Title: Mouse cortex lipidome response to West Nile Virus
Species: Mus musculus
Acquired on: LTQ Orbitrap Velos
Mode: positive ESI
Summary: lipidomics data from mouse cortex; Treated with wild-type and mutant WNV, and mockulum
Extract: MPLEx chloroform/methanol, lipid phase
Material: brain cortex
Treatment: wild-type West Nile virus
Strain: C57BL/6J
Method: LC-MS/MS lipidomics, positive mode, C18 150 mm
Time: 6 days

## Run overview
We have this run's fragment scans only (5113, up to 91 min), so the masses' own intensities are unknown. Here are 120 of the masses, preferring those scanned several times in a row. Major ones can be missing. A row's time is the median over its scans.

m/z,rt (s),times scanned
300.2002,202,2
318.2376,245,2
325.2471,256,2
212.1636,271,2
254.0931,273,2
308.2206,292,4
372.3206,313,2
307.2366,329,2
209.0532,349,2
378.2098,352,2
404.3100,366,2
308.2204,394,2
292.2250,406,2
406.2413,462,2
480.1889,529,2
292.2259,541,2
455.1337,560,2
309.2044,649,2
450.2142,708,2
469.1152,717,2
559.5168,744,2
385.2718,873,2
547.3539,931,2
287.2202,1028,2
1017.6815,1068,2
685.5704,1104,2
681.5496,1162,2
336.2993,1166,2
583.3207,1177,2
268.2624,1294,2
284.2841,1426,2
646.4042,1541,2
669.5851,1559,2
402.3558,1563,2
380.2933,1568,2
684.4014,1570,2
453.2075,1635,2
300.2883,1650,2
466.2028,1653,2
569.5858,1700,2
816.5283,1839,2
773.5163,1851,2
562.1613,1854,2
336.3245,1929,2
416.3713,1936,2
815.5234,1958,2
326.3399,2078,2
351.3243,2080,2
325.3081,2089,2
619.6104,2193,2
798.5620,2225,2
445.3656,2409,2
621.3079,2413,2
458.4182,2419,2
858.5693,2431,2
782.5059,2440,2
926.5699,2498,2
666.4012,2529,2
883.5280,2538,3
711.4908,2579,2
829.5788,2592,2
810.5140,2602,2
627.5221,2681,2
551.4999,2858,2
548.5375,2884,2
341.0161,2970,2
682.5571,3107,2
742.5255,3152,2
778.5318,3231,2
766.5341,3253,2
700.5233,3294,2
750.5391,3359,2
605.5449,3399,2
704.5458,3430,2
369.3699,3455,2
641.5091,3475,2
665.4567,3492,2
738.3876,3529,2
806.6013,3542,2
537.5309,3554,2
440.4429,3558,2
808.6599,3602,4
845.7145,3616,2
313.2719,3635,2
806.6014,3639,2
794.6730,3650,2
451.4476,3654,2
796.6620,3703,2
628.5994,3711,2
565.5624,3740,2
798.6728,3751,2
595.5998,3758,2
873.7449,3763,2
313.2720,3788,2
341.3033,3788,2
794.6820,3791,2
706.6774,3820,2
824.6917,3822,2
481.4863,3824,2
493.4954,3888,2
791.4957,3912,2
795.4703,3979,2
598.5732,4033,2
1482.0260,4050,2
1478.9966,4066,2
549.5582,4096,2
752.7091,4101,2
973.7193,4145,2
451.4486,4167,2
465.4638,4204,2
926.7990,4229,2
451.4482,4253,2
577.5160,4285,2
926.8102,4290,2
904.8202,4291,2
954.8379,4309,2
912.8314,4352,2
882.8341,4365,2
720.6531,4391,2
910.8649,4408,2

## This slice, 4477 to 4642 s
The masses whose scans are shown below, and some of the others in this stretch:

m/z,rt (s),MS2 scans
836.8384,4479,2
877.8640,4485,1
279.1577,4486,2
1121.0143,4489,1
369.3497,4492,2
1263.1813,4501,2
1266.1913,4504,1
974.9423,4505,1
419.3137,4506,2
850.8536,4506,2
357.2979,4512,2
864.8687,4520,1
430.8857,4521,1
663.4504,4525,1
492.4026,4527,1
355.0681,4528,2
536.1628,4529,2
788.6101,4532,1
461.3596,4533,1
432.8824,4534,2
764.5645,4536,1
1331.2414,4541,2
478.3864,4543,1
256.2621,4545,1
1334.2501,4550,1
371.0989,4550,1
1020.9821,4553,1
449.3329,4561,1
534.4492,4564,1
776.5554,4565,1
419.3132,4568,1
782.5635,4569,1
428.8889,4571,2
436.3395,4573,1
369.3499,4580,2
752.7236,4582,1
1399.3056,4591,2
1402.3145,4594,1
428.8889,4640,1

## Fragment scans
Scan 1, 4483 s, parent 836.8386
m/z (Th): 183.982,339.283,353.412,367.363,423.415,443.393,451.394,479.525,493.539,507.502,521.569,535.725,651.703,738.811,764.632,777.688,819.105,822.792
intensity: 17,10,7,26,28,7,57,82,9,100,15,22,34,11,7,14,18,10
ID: Tentative composition C54H110NO4+. A better scan would help confirm this.

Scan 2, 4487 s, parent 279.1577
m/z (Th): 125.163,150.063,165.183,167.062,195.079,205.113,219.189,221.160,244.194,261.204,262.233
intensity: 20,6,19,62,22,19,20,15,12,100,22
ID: Ion formula C16H23O4+; adduct and structure open. A better scan would help confirm this. Some main peaks are unassigned, so the spectrum may be mixed.

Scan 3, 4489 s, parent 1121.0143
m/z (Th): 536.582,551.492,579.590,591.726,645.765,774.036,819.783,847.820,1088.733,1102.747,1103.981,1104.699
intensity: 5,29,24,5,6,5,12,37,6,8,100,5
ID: Tentative composition C73H134NO6+.

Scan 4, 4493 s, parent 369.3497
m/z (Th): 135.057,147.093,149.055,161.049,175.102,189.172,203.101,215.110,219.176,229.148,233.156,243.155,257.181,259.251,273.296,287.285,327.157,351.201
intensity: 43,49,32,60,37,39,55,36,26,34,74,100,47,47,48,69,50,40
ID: Ion formula C27H45+; adduct and structure open. A better scan would help confirm this. Some main peaks are unassigned, so the spectrum may be mixed.

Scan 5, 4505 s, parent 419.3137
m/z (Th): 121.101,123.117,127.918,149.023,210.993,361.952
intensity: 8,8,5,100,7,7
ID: C26H43O4+; most likely C26H42O4 as [M+H]+. No structure assigned. Estimated probability 0.70.
Annotated peaks:
- 121.101 C9H13+
- 123.117 C9H15+
- 149.023 C8H5O3+
Ranked candidates for C26H42O4 [M+H]+:
- Diisononyl phthalate, CC(C)CCCCCCOC(=O)c1ccccc1C(=O)OCCCCCCC(C)C, p=24%
- Octyl decyl phthalate, CCCCCCCCCCOC(=O)c1ccccc1C(=O)OCCCCCCCC, p=6%
- Dinonyl phthalate, CCCCCCCCCOC(=O)c1ccccc1C(=O)OCCCCCCCCC, p=4%
- Di(2-nonyl) phthalate, CCCCCCCC(C)OC(=O)c1ccccc1C(=O)OC(C)CCCCCCC, p=3%
- none of these, p=63%

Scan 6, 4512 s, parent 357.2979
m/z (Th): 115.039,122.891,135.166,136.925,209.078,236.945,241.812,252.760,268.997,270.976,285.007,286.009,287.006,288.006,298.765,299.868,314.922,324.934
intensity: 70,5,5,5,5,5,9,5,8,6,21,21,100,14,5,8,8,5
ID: C21H41O4+; most likely C21H40O4 as [M+H]+. No structure assigned.

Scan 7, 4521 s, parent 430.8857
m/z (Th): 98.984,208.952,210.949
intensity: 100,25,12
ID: Likely inorganic or metal-containing ion. Estimated probability 0.80.

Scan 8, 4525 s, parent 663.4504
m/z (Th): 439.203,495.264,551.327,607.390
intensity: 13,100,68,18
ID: Likely Tris(2,4-di-tert-butylphenyl)phosphate, CC(C)(C)c1ccc(OP(=O)(Oc2ccc(C(C)(C)C)cc2C(C)(C)C)Oc2ccc(C(C)(C)C)cc2C(C)(C)C)c(C(C)(C)C)c1 (C42H63O4P, [M+H]+). Estimated probability 0.80.
Annotated peaks:
- 439.203 C26H32O4P+
- 495.264 C30H40O4P+
- 551.327 C34H48O4P+
- 607.390 C38H56O4P+ loss of C4H8
Ranked candidates for C42H63O4P [M+H]+:
- Tris(2,4-di-tert-butylphenyl)phosphate, CC(C)(C)c1ccc(OP(=O)(Oc2ccc(C(C)(C)C)cc2C(C)(C)C)Oc2ccc(C(C)(C)C)cc2C(C)(C)C)c(C(C)(C)C)c1, p=80%
- tris(3,5-ditert-butylphenyl) phosphate, CC(C)(C)c1cc(OP(=O)(Oc2cc(C(C)(C)C)cc(C(C)(C)C)c2)Oc2cc(C(C)(C)C)cc(C(C)(C)C)c2)cc(C(C)(C)C)c1, p=4%
- none of these, p=16%

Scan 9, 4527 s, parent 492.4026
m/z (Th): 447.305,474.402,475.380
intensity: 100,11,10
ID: Tentative composition C30H54NO4+. A better scan would help confirm this. Some main peaks are unassigned, so the spectrum may be mixed.

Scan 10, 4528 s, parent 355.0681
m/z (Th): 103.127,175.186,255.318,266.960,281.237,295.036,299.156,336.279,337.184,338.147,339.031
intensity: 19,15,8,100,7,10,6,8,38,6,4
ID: Likely siloxane background ion. A better scan would help confirm this. Estimated probability 0.93.

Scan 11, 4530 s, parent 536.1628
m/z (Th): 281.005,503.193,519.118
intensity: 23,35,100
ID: Likely siloxane background ion. A better scan would help confirm this. Estimated probability 0.93.

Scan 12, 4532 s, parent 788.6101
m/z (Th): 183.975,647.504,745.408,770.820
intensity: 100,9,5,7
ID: Tentative composition C44H87NO8P+. A better scan would help confirm this. Some main peaks are unassigned, so the spectrum may be mixed.

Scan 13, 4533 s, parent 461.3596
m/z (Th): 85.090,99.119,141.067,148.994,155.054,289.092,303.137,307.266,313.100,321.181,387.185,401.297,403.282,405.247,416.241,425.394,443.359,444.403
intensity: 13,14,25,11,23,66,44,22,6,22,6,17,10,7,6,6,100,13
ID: Tentative composition C29H49O4+. Some main peaks are unassigned, so the spectrum may be mixed.

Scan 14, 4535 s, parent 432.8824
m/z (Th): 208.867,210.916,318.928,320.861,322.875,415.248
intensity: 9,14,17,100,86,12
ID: Likely inorganic or metal-containing ion. A better scan would help confirm this. Estimated probability 0.78.

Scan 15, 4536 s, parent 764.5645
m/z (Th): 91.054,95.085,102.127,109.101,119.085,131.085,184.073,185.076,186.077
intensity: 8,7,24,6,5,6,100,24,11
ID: Fragments with one fitting formula: 131.085 C10H11+, 119.085 C9H11+, 109.101 C8H13+, 102.127 C6H16N+, 95.085 C7H11+, 91.054 C7H7+.

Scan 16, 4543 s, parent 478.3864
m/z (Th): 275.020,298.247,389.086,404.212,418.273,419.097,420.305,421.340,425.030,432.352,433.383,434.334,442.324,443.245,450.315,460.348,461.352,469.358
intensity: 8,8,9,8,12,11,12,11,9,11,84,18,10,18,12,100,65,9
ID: Tentative composition C29H52NO4+. A better scan would help confirm this. Some main peaks are unassigned, so the spectrum may be mixed.

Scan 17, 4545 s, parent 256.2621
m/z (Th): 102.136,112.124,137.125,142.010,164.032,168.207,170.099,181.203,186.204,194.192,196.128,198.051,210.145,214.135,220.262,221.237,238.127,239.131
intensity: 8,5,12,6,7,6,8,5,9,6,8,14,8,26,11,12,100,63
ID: Tentative composition C16H34NO+. A better scan would help confirm this. Some main peaks are unassigned, so the spectrum may be mixed.

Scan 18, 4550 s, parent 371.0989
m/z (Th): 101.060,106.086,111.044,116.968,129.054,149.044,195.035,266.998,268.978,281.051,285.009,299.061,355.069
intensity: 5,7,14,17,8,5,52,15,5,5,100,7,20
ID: Likely siloxane background ion. Estimated probability 0.95.

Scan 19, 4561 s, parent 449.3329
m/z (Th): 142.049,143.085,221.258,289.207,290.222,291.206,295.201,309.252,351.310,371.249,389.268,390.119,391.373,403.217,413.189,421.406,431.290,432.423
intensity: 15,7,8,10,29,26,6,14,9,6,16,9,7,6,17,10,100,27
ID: Fragments with one fitting formula: 143.085 C11H11+, 142.049 C6H8NO3+.

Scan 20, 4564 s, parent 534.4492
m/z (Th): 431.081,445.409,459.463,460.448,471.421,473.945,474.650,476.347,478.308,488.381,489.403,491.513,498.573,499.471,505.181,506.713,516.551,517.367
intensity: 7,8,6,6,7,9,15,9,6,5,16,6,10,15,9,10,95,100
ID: Tentative composition C33H60NO4+. A better scan would help confirm this. Some main peaks are unassigned, so the spectrum may be mixed.

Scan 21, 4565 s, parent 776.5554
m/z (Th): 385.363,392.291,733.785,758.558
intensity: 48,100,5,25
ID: Tentative composition C45H79NO7P+. Estimated probability 0.74.
Annotated peaks:
- 392.291 C20H43NO4P+

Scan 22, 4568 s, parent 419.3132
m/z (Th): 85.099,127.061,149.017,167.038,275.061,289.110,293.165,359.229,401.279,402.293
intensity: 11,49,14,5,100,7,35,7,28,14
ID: Ion formula C26H43O4+; adduct and structure open. A better scan would help confirm this. Some main peaks are unassigned, so the spectrum may be mixed.

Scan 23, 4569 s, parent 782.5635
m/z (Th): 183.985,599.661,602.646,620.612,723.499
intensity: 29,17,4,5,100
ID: Tentative composition C42H82NNaO8P+.

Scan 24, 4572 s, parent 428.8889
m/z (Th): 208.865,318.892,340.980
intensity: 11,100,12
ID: Ion formula C9H16Cl6O4P+; adduct and structure open. A better scan would help confirm this.

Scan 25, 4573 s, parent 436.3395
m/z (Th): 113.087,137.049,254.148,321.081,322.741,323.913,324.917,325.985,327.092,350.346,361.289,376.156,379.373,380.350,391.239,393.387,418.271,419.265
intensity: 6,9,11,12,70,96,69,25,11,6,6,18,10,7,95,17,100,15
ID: Tentative composition C26H46NO4+. Some main peaks are unassigned, so the spectrum may be mixed.

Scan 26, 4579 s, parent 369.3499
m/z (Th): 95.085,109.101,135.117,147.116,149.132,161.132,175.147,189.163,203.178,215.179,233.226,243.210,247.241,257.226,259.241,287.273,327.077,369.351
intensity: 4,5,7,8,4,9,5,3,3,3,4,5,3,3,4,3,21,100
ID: Ion formula C27H45+; adduct and structure open. Estimated probability 1.00. Likely class: Steroids and steroid derivatives.
Annotated peaks:
- 95.085 C7H11+
- 109.101 C8H13+
- 135.117 C10H15+
- 147.116 C11H15+
- 149.132 C11H17+
- 161.132 C12H17+
- 175.147 C13H19+
- 189.163 C14H21+
- 203.178 C15H23+
- 215.179 C16H23+
- 233.226 C17H29+
- 243.210 C18H27+
- 247.241 C18H31+
- 257.226 C19H29+
- 259.241 C19H31+
- 287.273 C21H35+ loss of C6H10
- 369.351 precursor

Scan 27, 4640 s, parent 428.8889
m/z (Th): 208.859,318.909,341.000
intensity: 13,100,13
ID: Ion formula C9H16Cl6O4P+; adduct and structure open. A better scan would help confirm this. Some main peaks are unassigned, so the spectrum may be mixed.

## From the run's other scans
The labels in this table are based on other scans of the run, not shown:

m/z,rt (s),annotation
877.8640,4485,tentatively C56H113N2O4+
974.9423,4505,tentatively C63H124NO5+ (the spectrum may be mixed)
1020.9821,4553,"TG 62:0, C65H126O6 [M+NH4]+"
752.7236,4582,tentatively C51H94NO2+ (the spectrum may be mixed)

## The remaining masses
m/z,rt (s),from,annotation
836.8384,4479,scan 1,tentatively C54H110NO4+
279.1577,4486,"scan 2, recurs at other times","probably C16H23O4+ (the spectrum may be mixed) (perhaps background, or a peak's tail)"
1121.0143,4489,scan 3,tentatively C73H134NO6+
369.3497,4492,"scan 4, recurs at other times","probably C27H45+ (the spectrum may be mixed) (perhaps background, or a peak's tail)"
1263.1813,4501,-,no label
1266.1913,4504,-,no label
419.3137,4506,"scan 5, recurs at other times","probably C26H42O4 [M+H]+ (perhaps background, or a peak's tail)"
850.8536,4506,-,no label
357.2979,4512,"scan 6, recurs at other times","probably C21H40O4 [M+H]+ (perhaps background, or a peak's tail)"
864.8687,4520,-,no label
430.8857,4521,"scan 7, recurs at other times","probably an inorganic or metal-containing ion (perhaps background, or a peak's tail)"
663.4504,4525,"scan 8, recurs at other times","likely Tris(2,4-di-tert-butylphenyl)phosphate, C42H63O4P [M+H]+, usually a lab contaminant (perhaps background, or a peak's tail)"
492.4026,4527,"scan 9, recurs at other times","tentatively C30H54NO4+ (the spectrum may be mixed) (perhaps background, or a peak's tail)"
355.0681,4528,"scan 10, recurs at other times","probably a siloxane background ion (perhaps background, or a peak's tail)"
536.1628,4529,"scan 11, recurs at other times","probably a siloxane background ion (perhaps background, or a peak's tail)"
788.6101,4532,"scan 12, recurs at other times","tentatively C44H87NO8P+ (the spectrum may be mixed) (perhaps background, or a peak's tail)"
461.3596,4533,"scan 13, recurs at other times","tentatively C29H49O4+ (the spectrum may be mixed) (perhaps background, or a peak's tail)"
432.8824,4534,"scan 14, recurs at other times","probably an inorganic or metal-containing ion (perhaps background, or a peak's tail)"
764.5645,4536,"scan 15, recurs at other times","no label (perhaps background, or a peak's tail)"
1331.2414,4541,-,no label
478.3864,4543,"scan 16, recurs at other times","tentatively C29H52NO4+ (the spectrum may be mixed) (perhaps background, or a peak's tail)"
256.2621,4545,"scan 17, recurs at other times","tentatively C16H34NO+ (the spectrum may be mixed) (perhaps background, or a peak's tail)"
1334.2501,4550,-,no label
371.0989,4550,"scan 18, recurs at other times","probably a siloxane background ion (perhaps background, or a peak's tail)"
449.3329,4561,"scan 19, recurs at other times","no label (perhaps background, or a peak's tail)"
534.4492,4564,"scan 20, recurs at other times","tentatively C33H60NO4+ (the spectrum may be mixed) (perhaps background, or a peak's tail)"
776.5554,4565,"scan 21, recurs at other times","tentatively C45H79NO7P+ (perhaps background, or a peak's tail)"
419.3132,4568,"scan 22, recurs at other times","probably C26H43O4+ (the spectrum may be mixed) (perhaps background, or a peak's tail)"
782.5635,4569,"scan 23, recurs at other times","tentatively C42H82NNaO8P+ (perhaps background, or a peak's tail)"
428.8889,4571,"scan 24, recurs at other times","probably C9H16Cl6O4P+ (perhaps background, or a peak's tail)"
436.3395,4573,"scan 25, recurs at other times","tentatively C26H46NO4+ (the spectrum may be mixed) (perhaps background, or a peak's tail)"
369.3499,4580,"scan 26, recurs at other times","C27H45+ (perhaps background, or a peak's tail)"
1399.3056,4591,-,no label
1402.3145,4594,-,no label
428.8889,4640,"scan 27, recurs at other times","probably C9H16Cl6O4P+ (the spectrum may be mixed) (perhaps background, or a peak's tail)"